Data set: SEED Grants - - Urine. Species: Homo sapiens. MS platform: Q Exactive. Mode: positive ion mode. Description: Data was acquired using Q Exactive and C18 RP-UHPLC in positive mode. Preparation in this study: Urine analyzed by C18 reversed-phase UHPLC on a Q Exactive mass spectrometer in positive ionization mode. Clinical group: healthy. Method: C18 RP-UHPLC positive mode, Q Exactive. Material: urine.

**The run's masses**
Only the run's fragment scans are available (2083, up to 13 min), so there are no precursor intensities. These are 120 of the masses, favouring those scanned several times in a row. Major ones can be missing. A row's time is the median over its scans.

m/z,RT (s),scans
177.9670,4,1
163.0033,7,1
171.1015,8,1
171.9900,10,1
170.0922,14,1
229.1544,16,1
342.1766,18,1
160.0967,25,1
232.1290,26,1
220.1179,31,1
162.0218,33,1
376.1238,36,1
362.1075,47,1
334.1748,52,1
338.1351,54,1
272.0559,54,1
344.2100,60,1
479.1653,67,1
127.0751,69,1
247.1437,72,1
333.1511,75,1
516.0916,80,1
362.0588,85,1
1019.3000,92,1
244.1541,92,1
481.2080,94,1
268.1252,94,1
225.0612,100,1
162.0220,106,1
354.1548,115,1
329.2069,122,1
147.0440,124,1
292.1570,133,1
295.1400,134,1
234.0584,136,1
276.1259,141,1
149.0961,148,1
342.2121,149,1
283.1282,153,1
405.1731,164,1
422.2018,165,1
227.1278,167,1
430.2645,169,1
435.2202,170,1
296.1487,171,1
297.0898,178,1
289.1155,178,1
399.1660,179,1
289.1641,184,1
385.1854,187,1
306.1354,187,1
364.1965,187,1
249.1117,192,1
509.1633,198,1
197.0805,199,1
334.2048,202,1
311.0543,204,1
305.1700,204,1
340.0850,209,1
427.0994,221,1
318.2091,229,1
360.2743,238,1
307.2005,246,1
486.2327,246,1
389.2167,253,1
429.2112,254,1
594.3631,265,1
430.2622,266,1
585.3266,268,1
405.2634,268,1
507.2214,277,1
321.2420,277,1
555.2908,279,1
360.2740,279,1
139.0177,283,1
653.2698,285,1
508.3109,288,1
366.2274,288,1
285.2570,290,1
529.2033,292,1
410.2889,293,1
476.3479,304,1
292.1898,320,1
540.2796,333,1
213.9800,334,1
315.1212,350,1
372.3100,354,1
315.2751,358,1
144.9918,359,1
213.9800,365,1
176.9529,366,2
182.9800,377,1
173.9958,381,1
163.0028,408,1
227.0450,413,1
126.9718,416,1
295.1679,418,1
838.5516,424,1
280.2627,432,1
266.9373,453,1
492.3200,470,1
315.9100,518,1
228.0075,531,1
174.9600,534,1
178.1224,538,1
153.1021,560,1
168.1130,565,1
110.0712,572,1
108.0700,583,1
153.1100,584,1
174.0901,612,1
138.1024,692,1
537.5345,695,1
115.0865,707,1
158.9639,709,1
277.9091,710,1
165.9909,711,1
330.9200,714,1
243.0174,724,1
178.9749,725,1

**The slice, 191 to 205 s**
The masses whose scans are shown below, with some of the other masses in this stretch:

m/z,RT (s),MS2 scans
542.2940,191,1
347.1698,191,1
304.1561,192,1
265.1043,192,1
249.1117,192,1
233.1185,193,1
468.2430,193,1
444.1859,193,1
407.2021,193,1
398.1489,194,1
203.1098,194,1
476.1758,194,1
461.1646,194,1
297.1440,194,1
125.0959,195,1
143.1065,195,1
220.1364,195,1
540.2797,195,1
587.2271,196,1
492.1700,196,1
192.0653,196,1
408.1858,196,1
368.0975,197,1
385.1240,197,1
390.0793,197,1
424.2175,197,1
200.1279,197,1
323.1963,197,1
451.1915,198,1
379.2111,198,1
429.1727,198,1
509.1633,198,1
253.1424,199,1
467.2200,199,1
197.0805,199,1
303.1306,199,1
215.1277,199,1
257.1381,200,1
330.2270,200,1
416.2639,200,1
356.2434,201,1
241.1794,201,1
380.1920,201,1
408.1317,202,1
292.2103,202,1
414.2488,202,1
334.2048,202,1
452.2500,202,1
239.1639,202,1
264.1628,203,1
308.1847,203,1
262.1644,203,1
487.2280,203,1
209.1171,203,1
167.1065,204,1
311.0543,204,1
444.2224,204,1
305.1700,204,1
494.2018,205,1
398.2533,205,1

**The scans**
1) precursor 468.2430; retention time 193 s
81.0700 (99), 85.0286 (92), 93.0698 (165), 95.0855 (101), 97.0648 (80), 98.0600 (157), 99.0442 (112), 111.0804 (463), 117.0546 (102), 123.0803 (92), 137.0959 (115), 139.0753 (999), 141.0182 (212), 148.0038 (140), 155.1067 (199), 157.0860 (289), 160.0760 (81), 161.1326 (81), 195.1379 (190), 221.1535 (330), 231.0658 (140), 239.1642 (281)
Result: C20H38NO11+; most likely C20H34O11 as [M+NH4]+. No structure assigned. Confidence 0.95.
Annotated peaks:
- 81.0700: C6H9+
- 85.0286: C4H5O2+
- 93.0698: C7H9+
- 95.0855: C7H11+
- 97.0648: C6H9O+
- 99.0442: C5H7O2+
- 111.0804: C7H11O+
- 117.0546: C5H9O3+
- 123.0803: C8H11O+
- 137.0959: C9H13O+
- 139.0753: C8H11O2+
- 141.0182: C6H5O4+
- 155.1067: C9H15O2+
- 157.0860: C8H13O3+
- 160.0760: C10H10NO+
- 161.1326: C12H17+
- 195.1379: C12H19O2+
- 221.1535: C14H21O2+
- 231.0658: C13H11O4+
- 239.1642: C14H23O3+

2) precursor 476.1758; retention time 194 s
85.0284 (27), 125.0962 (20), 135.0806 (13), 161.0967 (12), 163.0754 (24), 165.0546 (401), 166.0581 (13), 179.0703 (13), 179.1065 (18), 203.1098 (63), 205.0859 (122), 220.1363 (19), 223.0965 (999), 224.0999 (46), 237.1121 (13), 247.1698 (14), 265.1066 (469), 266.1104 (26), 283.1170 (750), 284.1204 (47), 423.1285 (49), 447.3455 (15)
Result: C20H30NO12+; most likely C20H26O12 as [M+NH4]+. No structure assigned. Confidence 0.99.
Annotated peaks:
- 165.0546: C9H9O3+
- 205.0859: C12H13O3+
- 223.0965: C12H15O4+
- 265.1066: C14H17O5+
- 283.1170: C14H19O6+
- 423.1285: C20H23O10+ loss of 2 H2O + NH3

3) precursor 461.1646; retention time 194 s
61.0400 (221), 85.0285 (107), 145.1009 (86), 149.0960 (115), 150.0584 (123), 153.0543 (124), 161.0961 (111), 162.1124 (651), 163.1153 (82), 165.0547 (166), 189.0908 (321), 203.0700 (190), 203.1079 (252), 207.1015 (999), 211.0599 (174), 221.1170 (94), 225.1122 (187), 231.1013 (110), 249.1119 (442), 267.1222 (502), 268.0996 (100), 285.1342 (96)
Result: C20H29O12+; most likely C20H28O12 as [M+H]+. No structure assigned. Confidence 0.91.
Annotated peaks:
- 85.0285: C4H5O2+
- 145.1009: C11H13+
- 149.0960: C10H13O+
- 153.0543: C8H9O3+
- 161.0961: C11H13O+
- 165.0547: C9H9O3+
- 189.0908: C12H13O2+
- 203.0700: C12H11O3+
- 207.1015: C12H15O3+
- 211.0599: C10H11O5+
- 221.1170: C13H17O3+
- 225.1122: C12H17O4+
- 231.1013: C14H15O3+
- 249.1119: C14H17O4+
- 267.1222: C14H19O5+
- 285.1342: C14H21O6+

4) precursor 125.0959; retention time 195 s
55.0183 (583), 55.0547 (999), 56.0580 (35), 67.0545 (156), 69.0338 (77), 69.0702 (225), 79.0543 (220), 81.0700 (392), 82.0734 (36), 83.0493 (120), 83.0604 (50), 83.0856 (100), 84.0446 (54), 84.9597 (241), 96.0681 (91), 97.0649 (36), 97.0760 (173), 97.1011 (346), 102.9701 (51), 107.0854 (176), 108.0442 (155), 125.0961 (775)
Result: The ion is C8H13O+. Confidence 1.00.
Annotated peaks:
- 55.0183: C3H3O+ loss of C5H10
- 55.0547: C4H7+ loss of C4H6O
- 67.0545: C5H7+ loss of C3H6O
- 69.0338: C4H5O+ loss of C4H8
- 69.0702: C5H9+ loss of C3H4O
- 79.0543: C6H7+ loss of C2H6O
- 81.0700: C6H9+ loss of C2H4O
- 83.0493: C5H7O+ loss of C3H6
- 83.0856: C6H11+ loss of C2H2O
- 97.1011: C7H13+ loss of CO
- 107.0854: C8H11+ loss of H2O
- 125.0961: C8H13O+ precursor

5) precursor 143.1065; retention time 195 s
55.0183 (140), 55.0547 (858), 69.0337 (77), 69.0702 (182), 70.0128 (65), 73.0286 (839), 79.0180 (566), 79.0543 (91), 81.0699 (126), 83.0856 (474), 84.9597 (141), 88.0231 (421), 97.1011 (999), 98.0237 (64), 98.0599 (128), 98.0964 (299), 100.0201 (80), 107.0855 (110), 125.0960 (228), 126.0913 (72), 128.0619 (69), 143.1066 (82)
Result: C8H15O2+; most likely C8H14O2 as [M+H]+. No structure assigned. Confidence 0.90.
Annotated peaks:
- 55.0183: C3H3O+ loss of C5H12O
- 55.0547: C4H7+ loss of C4H8O2
- 69.0337: C4H5O+ loss of C4H10O
- 69.0702: C5H9+ loss of C3H6O2
- 73.0286: C3H5O2+ loss of C5H10
- 79.0543: C6H7+
- 81.0699: C6H9+ loss of C2H6O2
- 83.0856: C6H11+ loss of C2H4O2
- 97.1011: C7H13+ loss of CH2O2
- 107.0855: C8H11+ loss of 2 H2O
- 125.0960: C8H13O+ loss of H2O
- 143.1066: C8H15O2+ precursor
Chance of each structure for C8H14O2 [M+H]+:
- 0.08 CCCC1CCCC(=O)O1
- 0.08 gamma-Octanolactone, CCCCC1CCC(=O)O1
- 0.03 6,6-dimethyloxepan-2-one, CC1(C)CCCC(=O)OC1
- 0.81 none of these

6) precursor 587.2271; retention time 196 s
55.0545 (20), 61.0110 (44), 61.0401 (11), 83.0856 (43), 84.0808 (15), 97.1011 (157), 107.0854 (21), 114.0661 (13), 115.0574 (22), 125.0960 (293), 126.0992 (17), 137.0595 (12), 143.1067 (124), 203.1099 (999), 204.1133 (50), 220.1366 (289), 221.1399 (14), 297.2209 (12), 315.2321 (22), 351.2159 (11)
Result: Low-mass fragments fit 143.1067 C8H15O2+, 125.0960 C8H13O+, 97.1011 C7H13+.

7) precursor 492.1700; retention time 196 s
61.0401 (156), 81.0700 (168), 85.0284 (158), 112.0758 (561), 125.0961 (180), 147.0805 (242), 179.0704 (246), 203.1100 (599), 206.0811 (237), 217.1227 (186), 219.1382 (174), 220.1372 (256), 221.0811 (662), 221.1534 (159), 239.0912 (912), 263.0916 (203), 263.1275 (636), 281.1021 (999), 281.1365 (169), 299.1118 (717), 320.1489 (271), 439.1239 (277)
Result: The ion is C20H30NO13+. Confidence 0.98.
Annotated peaks:
- 81.0700: C6H9+
- 85.0284: C4H5O2+
- 125.0961: C8H13O+
- 147.0805: C10H11O+
- 179.0704: C10H11O3+
- 206.0811: C11H12NO3+
- 217.1227: C14H17O2+
- 219.1382: C14H19O2+
- 221.0811: C12H13O4+
- 221.1534: C14H21O2+
- 239.0912: C12H15O5+
- 263.0916: C14H15O5+
- 263.1275: C15H19O4+
- 281.1021: C14H17O6+
- 299.1118: C14H19O7+
- 320.1489: C17H22NO5+
- 439.1239: C20H23O11+ loss of 2 H2O + NH3

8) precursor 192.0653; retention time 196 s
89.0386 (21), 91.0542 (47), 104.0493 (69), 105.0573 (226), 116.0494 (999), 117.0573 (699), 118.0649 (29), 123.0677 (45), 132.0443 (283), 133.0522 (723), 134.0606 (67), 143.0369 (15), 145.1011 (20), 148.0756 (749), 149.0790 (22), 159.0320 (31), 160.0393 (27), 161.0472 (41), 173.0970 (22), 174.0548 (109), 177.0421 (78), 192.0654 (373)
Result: The ion is C10H10NO3+. Confidence 1.00. Class: Indoles and derivatives.
Annotated peaks:
- 91.0542: C7H7+
- 104.0493: C7H6N+ loss of C3H4O3
- 105.0573: C7H7N+•
- 116.0494: C8H6N+ loss of C2H4O3
- 117.0573: C8H7N+•
- 132.0443: C8H6NO+ loss of C2H4O2
- 133.0522: C8H7NO+•
- 134.0606: C8H8NO+ loss of C2H2O2
- 148.0756: C9H10NO+ loss of CO2
- 174.0548: C10H8NO2+ loss of H2O
- 192.0654: C10H10NO3+ precursor

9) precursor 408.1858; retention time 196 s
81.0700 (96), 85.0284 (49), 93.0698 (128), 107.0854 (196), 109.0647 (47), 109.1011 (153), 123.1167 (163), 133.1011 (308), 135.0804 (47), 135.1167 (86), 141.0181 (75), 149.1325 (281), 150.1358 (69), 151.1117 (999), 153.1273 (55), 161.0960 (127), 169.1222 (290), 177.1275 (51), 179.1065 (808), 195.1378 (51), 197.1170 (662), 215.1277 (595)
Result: C17H30NO10+; most likely C17H26O10 as [M+NH4]+. No structure assigned. Confidence 0.96.
Annotated peaks:
- 81.0700: C6H9+
- 85.0284: C4H5O2+
- 93.0698: C7H9+
- 107.0854: C8H11+
- 109.0647: C7H9O+
- 109.1011: C8H13+
- 123.1167: C9H15+
- 133.1011: C10H13+
- 135.0804: C9H11O+
- 135.1167: C10H15+
- 141.0181: C6H5O4+
- 149.1325: C11H17+
- 151.1117: C10H15O+
- 153.1273: C10H17O+
- 161.0960: C11H13O+
- 169.1222: C10H17O2+
- 177.1275: C12H17O+
- 179.1065: C11H15O2+
- 195.1378: C12H19O2+
- 197.1170: C11H17O3+
- 215.1277: C11H19O4+

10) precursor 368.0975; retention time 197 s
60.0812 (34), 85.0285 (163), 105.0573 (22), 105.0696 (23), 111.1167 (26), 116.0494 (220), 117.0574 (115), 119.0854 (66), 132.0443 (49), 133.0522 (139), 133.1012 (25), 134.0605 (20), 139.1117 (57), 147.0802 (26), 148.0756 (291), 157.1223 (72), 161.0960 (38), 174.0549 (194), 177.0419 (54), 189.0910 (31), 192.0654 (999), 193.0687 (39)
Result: The ion is C16H18NO9+. Confidence 1.00. Class: Organooxygen compounds.
Annotated peaks:
- 85.0285: C4H5O2+
- 116.0494: C8H6N+
- 117.0574: C8H7N+•
- 119.0854: C9H11+
- 132.0443: C8H6NO+
- 133.0522: C8H7NO+•
- 148.0756: C9H10NO+
- 174.0549: C10H8NO2+
- 192.0654: C10H10NO3+

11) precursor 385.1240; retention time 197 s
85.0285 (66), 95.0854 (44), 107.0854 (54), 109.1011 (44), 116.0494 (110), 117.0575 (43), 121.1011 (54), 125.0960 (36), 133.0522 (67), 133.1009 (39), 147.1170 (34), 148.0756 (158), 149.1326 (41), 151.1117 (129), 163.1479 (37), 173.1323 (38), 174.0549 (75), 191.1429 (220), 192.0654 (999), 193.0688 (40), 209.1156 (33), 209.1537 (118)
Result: C16H21N2O9+; most likely C16H17NO9 as [M+NH4]+. No structure assigned. Confidence 0.96. Class: Organooxygen compounds.
Annotated peaks:
- 85.0285: C4H5O2+
- 95.0854: C7H11+
- 107.0854: C8H11+
- 109.1011: C8H13+
- 116.0494: C8H6N+
- 121.1011: C9H13+
- 148.0756: C9H10NO+
- 149.1326: C11H17+
- 151.1117: C10H15O+
- 174.0549: C10H8NO2+
- 191.1429: C13H19O+
- 192.0654: C10H10NO3+
- 209.1537: C13H21O2+
Chance of each structure for C16H17NO9 [M+NH4]+:
- 0.12 COn1cc(C(=O)OC2OC(C(=O)O)C(O)C(O)C2O)c2ccccc21 (in silico)
- 0.88 none of these

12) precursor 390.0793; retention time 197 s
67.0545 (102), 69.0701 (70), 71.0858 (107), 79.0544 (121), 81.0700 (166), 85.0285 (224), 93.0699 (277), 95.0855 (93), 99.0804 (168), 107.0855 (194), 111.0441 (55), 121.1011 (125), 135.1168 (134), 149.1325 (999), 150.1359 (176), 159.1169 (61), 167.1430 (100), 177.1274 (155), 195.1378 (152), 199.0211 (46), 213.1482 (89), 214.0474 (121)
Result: Comes out with scan 11, and the two masses fit one molecule, C16H17NO9, as [M+NH4]+ there and [M+Na]+ here. That would make the ion C16H17NNaO9+.
Annotated peaks:
- 67.0545: C5H7+
- 69.0701: C5H9+
- 71.0858: C5H11+
- 79.0544: C6H7+
- 81.0700: C6H9+
- 85.0285: C4H5O2+
- 93.0699: C7H9+
- 95.0855: C7H11+
- 99.0804: C6H11O+
- 107.0855: C8H11+
- 111.0441: C6H7O2+
- 121.1011: C9H13+
- 135.1168: C10H15+
- 159.1169: C12H15+
- 199.0211: C6H8NaO6+
- 214.0474: C10H9NNaO3+

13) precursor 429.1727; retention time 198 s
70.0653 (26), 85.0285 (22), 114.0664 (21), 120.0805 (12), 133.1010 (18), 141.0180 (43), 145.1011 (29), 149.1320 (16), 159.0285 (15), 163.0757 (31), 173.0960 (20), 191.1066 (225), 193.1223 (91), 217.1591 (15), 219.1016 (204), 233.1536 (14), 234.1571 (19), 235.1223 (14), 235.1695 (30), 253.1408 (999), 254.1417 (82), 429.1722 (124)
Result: C18H30NaO10+; most likely C18H30O10 as [M+Na]+. No structure assigned. Confidence 0.91.
Annotated peaks:
- 141.0180: C6H5O4+
- 191.1066: C12H15O2+
- 193.1223: C12H17O2+
- 219.1016: C13H15O3+
- 253.1408: C12H22NaO4+
- 429.1722: C18H30NaO10+ precursor

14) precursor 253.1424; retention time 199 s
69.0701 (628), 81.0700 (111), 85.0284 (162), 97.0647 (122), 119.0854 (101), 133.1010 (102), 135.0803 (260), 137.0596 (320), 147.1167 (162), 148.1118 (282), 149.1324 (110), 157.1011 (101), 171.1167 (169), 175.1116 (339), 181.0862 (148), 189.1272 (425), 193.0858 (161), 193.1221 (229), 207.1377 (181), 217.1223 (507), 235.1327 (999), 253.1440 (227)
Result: The ion is C14H21O4+. Confidence 1.00.
Annotated peaks:
- 69.0701: C5H9+
- 81.0700: C6H9+
- 85.0284: C4H5O2+
- 97.0647: C6H9O+
- 119.0854: C9H11+
- 133.1010: C10H13+
- 135.0803: C9H11O+
- 137.0596: C8H9O2+
- 147.1167: C11H15+
- 149.1324: C11H17+
- 157.1011: C12H13+
- 171.1167: C13H15+
- 175.1116: C12H15O+ loss of C2H6O3
- 181.0862: C10H13O3+ loss of C4H8O
- 189.1272: C13H17O+ loss of CH2O2 + H2O
- 193.0858: C11H13O3+ loss of C3H8O
- 193.1221: C12H17O2+ loss of C2H4O2
- 207.1377: C13H19O2+ loss of CH2O2
- 217.1223: C14H17O2+ loss of 2 H2O
- 235.1327: C14H19O3+ loss of H2O
- 253.1440: C14H21O4+ precursor

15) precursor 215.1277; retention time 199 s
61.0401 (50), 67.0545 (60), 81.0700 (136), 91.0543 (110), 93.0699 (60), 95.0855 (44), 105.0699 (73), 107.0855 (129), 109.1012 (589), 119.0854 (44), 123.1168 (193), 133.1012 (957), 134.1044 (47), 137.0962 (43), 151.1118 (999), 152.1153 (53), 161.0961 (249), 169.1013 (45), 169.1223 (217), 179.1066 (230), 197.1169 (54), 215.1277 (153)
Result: The ion is C11H19O4+. Confidence 1.00.
Annotated peaks:
- 67.0545: C5H7+
- 81.0700: C6H9+
- 91.0543: C7H7+
- 93.0699: C7H9+
- 95.0855: C7H11+
- 105.0699: C8H9+
- 107.0855: C8H11+
- 109.1012: C8H13+
- 119.0854: C9H11+
- 123.1168: C9H15+ loss of C2H4O4
- 133.1012: C10H13+
- 137.0962: C9H13O+ loss of C2H6O3
- 151.1118: C10H15O+ loss of CH2O2 + H2O
- 161.0961: C11H13O+ loss of 3 H2O
- 169.1223: C10H17O2+ loss of CH2O2
- 179.1066: C11H15O2+ loss of 2 H2O
- 197.1169: C11H17O3+ loss of H2O
- 215.1277: C11H19O4+ precursor

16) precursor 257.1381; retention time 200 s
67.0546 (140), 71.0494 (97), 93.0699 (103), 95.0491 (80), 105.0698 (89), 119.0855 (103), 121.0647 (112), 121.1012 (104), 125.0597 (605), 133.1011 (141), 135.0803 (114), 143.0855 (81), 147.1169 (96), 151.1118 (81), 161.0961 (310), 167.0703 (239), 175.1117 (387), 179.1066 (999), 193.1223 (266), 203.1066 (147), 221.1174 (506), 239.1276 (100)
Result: The ion is C13H21O5+. Confidence 0.99.
Annotated peaks:
- 67.0546: C5H7+
- 71.0494: C4H7O+
- 93.0699: C7H9+
- 95.0491: C6H7O+
- 105.0698: C8H9+
- 119.0855: C9H11+
- 121.0647: C8H9O+
- 121.1012: C9H13+
- 125.0597: C7H9O2+
- 133.1011: C10H13+
- 135.0803: C9H11O+
- 143.0855: C11H11+
- 147.1169: C11H15+
- 151.1118: C10H15O+
- 161.0961: C11H13O+
- 167.0703: C9H11O3+ loss of C4H10O2
- 175.1117: C12H15O+
- 179.1066: C11H15O2+ loss of C2H6O3
- 193.1223: C12H17O2+ loss of CH2O2 + H2O
- 203.1066: C13H15O2+ loss of 3 H2O
- 221.1174: C13H17O3+ loss of 2 H2O
- 239.1276: C13H19O4+ loss of H2O

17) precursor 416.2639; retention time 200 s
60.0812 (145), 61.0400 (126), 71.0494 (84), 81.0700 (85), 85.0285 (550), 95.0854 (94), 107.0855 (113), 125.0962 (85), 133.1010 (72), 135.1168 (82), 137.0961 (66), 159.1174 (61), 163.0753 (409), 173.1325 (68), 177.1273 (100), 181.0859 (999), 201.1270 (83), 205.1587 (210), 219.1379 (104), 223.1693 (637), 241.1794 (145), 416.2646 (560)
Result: C21H38NO7+; most likely C21H37NO7 as [M+H]+. No structure assigned. Confidence 0.94. Class: Fatty Acyls.
Annotated peaks:
- 60.0812: C3H10N+
- 71.0494: C4H7O+
- 81.0700: C6H9+
- 85.0285: C4H5O2+
- 95.0854: C7H11+
- 107.0855: C8H11+
- 125.0962: C8H13O+
- 133.1010: C10H13+
- 135.1168: C10H15+
- 137.0961: C9H13O+
- 159.1174: C12H15+
- 163.0753: C10H11O2+
- 173.1325: C13H17+
- 177.1273: C12H17O+
- 181.0859: C10H13O3+
- 201.1270: C14H17O+
- 205.1587: C14H21O+
- 219.1379: C14H19O2+
- 223.1693: C14H23O2+
- 241.1794: C14H25O3+
- 416.2646: C21H38NO7+ precursor

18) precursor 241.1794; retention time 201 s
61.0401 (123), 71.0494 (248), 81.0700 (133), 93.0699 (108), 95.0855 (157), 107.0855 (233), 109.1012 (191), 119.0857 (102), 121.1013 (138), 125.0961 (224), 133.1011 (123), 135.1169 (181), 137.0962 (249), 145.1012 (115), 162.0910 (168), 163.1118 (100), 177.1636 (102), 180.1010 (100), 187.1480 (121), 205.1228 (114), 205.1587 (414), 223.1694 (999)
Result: The ion is C14H25O3+. Confidence 0.99.
Annotated peaks:
- 71.0494: C4H7O+
- 81.0700: C6H9+
- 93.0699: C7H9+
- 95.0855: C7H11+
- 107.0855: C8H11+
- 109.1012: C8H13+
- 119.0857: C9H11+
- 121.1013: C9H13+
- 125.0961: C8H13O+
- 135.1169: C10H15+
- 137.0962: C9H13O+
- 145.1012: C11H13+
- 163.1118: C11H15O+
- 177.1636: C13H21+ loss of CH2O2 + H2O
- 187.1480: C14H19+ loss of 3 H2O
- 205.1587: C14H21O+ loss of 2 H2O
- 223.1694: C14H23O2+ loss of H2O

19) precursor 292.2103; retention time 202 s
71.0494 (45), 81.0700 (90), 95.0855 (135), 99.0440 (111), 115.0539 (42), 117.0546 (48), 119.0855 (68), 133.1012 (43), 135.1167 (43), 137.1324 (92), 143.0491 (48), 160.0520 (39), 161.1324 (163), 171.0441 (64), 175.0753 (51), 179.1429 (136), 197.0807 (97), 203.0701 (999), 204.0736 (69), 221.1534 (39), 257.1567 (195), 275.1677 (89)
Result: Ion formula probably C14H30NO5+. A better scan would help confirm this. Much of the strong signal is not assigned to this ion.

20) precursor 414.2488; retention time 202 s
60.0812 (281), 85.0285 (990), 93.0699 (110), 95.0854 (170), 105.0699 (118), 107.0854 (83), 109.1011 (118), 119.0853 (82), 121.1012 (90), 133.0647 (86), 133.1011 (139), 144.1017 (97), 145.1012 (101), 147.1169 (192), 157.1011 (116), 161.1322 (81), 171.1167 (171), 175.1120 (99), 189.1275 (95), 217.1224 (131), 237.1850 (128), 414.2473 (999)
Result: A weak lead: CAR 14:3;O3, C21H35NO7, [M+H]+. Confidence 0.53.
Annotated peaks:
- 60.0812: C3H10N+
- 85.0285: C4H5O2+
- 93.0699: C7H9+
- 95.0854: C7H11+
- 105.0699: C8H9+
- 107.0854: C8H11+
- 109.1011: C8H13+
- 119.0853: C9H11+
- 121.1012: C9H13+
- 133.0647: C9H9O+
- 133.1011: C10H13+
- 144.1017: C7H14NO2+
- 145.1012: C11H13+
- 147.1169: C11H15+
- 157.1011: C12H13+
- 161.1322: C12H17+
- 171.1167: C13H15+
- 175.1120: C12H15O+
- 189.1275: C13H17O+
- 217.1224: C14H17O2+
- 237.1850: C15H25O2+
- 414.2473: C21H36NO7+ precursor

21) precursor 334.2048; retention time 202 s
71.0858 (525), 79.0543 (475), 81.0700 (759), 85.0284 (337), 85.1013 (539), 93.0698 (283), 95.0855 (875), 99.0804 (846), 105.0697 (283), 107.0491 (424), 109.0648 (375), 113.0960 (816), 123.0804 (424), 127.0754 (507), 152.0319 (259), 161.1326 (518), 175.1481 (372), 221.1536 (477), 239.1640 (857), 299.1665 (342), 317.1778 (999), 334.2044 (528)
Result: Level 4: C16H32NO4S+.
Annotated peaks:
- 71.0858: C5H11+
- 79.0543: C6H7+
- 81.0700: C6H9+
- 85.0284: C4H5O2+
- 85.1013: C6H13+
- 93.0698: C7H9+
- 95.0855: C7H11+
- 99.0804: C6H11O+
- 105.0697: C8H9+
- 107.0491: C7H7O+
- 109.0648: C7H9O+
- 113.0960: C7H13O+
- 123.0804: C8H11O+
- 127.0754: C7H11O2+
- 161.1326: C12H17+
- 175.1481: C13H19+
- 221.1536: C14H21O2+
- 239.1640: C14H23O3+
- 299.1665: C16H27O3S+ loss of H2O + NH3
- 317.1778: C16H29O4S+ loss of NH3
- 334.2044: C16H32NO4S+ precursor

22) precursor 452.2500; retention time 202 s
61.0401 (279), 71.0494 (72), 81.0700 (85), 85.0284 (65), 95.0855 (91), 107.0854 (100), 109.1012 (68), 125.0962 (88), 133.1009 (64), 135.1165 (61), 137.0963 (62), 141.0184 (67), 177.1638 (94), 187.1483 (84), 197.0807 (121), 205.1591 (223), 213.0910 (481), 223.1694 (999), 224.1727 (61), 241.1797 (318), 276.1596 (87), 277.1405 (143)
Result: C20H38NO10+; most likely C20H34O10 as [M+NH4]+. No structure assigned. Confidence 0.80.
Annotated peaks:
- 71.0494: C4H7O+
- 81.0700: C6H9+
- 85.0284: C4H5O2+
- 95.0855: C7H11+
- 107.0854: C8H11+
- 109.1012: C8H13+
- 125.0962: C8H13O+
- 133.1009: C10H13+
- 135.1165: C10H15+
- 137.0963: C9H13O+
- 141.0184: C6H5O4+
- 177.1638: C13H21+
- 187.1483: C14H19+
- 197.0807: C10H13O4+
- 205.1591: C14H21O+
- 213.0910: C14H13O2+
- 223.1694: C14H23O2+
- 241.1797: C14H25O3+

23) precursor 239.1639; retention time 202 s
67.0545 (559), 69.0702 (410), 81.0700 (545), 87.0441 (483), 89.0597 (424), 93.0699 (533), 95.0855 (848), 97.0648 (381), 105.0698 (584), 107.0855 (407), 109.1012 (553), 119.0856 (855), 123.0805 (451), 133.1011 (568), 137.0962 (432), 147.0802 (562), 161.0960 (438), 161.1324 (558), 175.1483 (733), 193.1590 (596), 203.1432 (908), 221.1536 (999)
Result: The ion is C14H23O3+. Possibly formed in the source. Confidence 1.00.
Annotated peaks:
- 67.0545: C5H7+
- 69.0702: C5H9+
- 81.0700: C6H9+
- 87.0441: C4H7O2+
- 93.0699: C7H9+
- 95.0855: C7H11+
- 97.0648: C6H9O+
- 105.0698: C8H9+
- 107.0855: C8H11+
- 109.1012: C8H13+
- 119.0856: C9H11+
- 123.0805: C8H11O+
- 133.1011: C10H13+
- 137.0962: C9H13O+
- 161.0960: C11H13O+
- 161.1324: C12H17+ loss of C2H6O3
- 175.1483: C13H19+ loss of CH2O2 + H2O
- 193.1590: C13H21O+ loss of CH2O2
- 203.1432: C14H19O+ loss of 2 H2O
- 221.1536: C14H21O2+ loss of H2O

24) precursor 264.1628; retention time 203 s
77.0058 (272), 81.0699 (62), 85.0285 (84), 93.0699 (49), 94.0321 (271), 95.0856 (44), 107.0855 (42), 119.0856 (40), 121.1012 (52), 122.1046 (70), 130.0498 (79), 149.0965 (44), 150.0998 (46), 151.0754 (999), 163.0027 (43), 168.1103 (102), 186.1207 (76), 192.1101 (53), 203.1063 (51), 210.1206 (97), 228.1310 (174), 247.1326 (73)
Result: Formula candidates: C12H26NO3S+ 0.19.

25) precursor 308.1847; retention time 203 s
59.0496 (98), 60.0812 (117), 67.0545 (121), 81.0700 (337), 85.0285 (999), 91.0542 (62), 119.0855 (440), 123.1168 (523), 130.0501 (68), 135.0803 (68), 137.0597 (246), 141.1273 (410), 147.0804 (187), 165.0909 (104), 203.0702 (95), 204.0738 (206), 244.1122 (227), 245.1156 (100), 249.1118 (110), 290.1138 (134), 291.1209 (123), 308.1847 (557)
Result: C17H26NO4+; most likely C17H25NO4 as [M+H]+. No structure assigned. Confidence 0.73.
Annotated peaks:
- 59.0496: C3H7O+
- 60.0812: C3H10N+
- 67.0545: C5H7+
- 81.0700: C6H9+
- 85.0285: C4H5O2+
- 91.0542: C7H7+
- 119.0855: C9H11+
- 123.1168: C9H15+
- 130.0501: C5H8NO3+
- 135.0803: C9H11O+
- 137.0597: C8H9O2+
- 141.1273: C9H17O+
- 147.0804: C10H11O+
- 165.0909: C10H13O2+
- 249.1118: C14H17O4+ loss of C3H9N
- 308.1847: C17H26NO4+ precursor

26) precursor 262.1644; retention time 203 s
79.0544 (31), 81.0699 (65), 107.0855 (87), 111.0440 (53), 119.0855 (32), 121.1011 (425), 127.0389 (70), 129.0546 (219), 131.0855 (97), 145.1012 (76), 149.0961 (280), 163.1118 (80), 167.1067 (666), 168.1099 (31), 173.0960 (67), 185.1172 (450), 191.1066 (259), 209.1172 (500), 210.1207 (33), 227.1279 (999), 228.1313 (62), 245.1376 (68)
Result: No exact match. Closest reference: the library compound, CCCCCCC(C(=O)O)C(O)CC(=O)O ([M+NH4]+ 250.1649), shifted by +12.0000 (+C). That gives C12H20O5 ([M+NH4]+). Treat the relationship as a lead only.
Annotated peaks:
- 79.0544: C6H7+
- 81.0699: C6H9+
- 107.0855: C8H11+
- 111.0440: C6H7O2+
- 119.0855: C9H11+
- 121.1011: C9H13+
- 131.0855: C10H11+
- 145.1012: C11H13+
- 149.0961: C10H13O+
- 163.1118: C11H15O+
- 167.1067: C10H15O2+
- 185.1172: C10H17O3+ loss of C2H7NO2
- 191.1066: C12H15O2+
- 209.1172: C12H17O3+ loss of 2 H2O + NH3
- 227.1279: C12H19O4+ loss of H2O + NH3

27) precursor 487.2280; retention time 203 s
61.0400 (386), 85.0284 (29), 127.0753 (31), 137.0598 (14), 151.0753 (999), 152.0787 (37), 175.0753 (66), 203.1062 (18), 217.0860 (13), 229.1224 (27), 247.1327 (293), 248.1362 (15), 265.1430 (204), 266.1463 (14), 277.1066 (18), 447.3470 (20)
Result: Formula candidates: C22H35N2O10+ 0.53. If C22H35N2O10+: fragment formulas: 265.1430 C15H21O4+, 247.1327 C15H19O3+, 175.0753 C11H11O2+, 151.0753 C9H11O2+.

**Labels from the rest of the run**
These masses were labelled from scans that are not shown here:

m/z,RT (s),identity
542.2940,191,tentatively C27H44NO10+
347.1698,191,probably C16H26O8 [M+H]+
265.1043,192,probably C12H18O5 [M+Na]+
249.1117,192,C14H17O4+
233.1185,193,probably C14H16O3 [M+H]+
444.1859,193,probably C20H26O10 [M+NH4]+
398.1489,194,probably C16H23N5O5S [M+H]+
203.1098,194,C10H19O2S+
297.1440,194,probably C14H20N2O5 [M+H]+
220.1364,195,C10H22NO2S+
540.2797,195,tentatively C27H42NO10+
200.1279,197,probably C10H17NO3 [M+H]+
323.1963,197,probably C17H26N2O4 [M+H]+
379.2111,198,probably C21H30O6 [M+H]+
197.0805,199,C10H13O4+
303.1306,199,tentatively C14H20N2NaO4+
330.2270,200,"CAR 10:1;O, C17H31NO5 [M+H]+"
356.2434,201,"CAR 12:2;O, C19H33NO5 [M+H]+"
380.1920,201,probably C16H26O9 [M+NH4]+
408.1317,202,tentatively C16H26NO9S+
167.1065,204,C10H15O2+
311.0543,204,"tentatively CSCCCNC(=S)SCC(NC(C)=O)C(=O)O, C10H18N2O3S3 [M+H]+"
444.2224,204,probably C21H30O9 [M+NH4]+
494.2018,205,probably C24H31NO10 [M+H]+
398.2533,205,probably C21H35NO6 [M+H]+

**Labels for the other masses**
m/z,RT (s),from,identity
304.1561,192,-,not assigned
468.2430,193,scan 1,probably C20H34O11 [M+NH4]+
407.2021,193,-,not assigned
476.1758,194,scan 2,probably C20H26O12 [M+NH4]+
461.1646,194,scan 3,probably C20H28O12 [M+H]+
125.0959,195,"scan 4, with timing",probably [M+H-H2O]+ of the molecule that gives 143.1065 (C8H14O2)
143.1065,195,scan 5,probably C8H14O2 [M+H]+
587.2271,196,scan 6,not assigned
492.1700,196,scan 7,C20H30NO13+
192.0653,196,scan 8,C10H10NO3+
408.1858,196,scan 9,probably C17H26O10 [M+NH4]+
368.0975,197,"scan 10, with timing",probably [M+H]+ of the molecule that gives 385.1240 (C16H17NO9)
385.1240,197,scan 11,probably C16H17NO9 [M+NH4]+
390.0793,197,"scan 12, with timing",probably [M+Na]+ of the molecule that gives 385.1240 (C16H17NO9)
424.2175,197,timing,probably [M+NH4]+ of the molecule that gives 429.1727 (C18H30O10)
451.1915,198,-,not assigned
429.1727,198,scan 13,probably C18H30O10 [M+Na]+
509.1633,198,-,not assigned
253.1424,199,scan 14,C14H21O4+
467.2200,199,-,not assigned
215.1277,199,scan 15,C11H19O4+
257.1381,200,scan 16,C13H21O5+
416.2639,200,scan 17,probably C21H37NO7 [M+H]+
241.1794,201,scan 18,C14H25O3+
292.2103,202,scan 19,tentatively C14H30NO5+ (the spectrum may be mixed)
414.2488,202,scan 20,"tentatively CAR 14:3;O3, C21H35NO7 [M+H]+"
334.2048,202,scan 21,C16H32NO4S+
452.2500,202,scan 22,probably C20H34O10 [M+NH4]+
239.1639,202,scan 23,C14H23O3+
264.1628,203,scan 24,not assigned
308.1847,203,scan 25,probably C17H25NO4 [M+H]+
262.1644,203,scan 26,probably C12H20O5 [M+NH4]+
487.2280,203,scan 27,not assigned
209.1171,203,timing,probably [M+H-2H2O]+ of the molecule that gives 262.1644 (C12H20O5)
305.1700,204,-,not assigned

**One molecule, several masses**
- At 195 s, 2 masses probably come from one molecule, C8H14O2: 143.1065 [M+H]+ and 125.0959 [M+H-H2O]+.
- At 197 s, 3 masses probably come from one molecule, C16H17NO9: 385.1240 [M+NH4]+, 368.0975 [M+H]+ and 390.0793 [M+Na]+.
- At 198 s, 2 masses probably come from one molecule, C18H30O10: 429.1727 [M+Na]+ and 424.2175 [M+NH4]+.
- At 203 s, 2 masses probably come from one molecule, C12H20O5: 262.1644 [M+NH4]+ and 209.1171 [M+H-2H2O]+.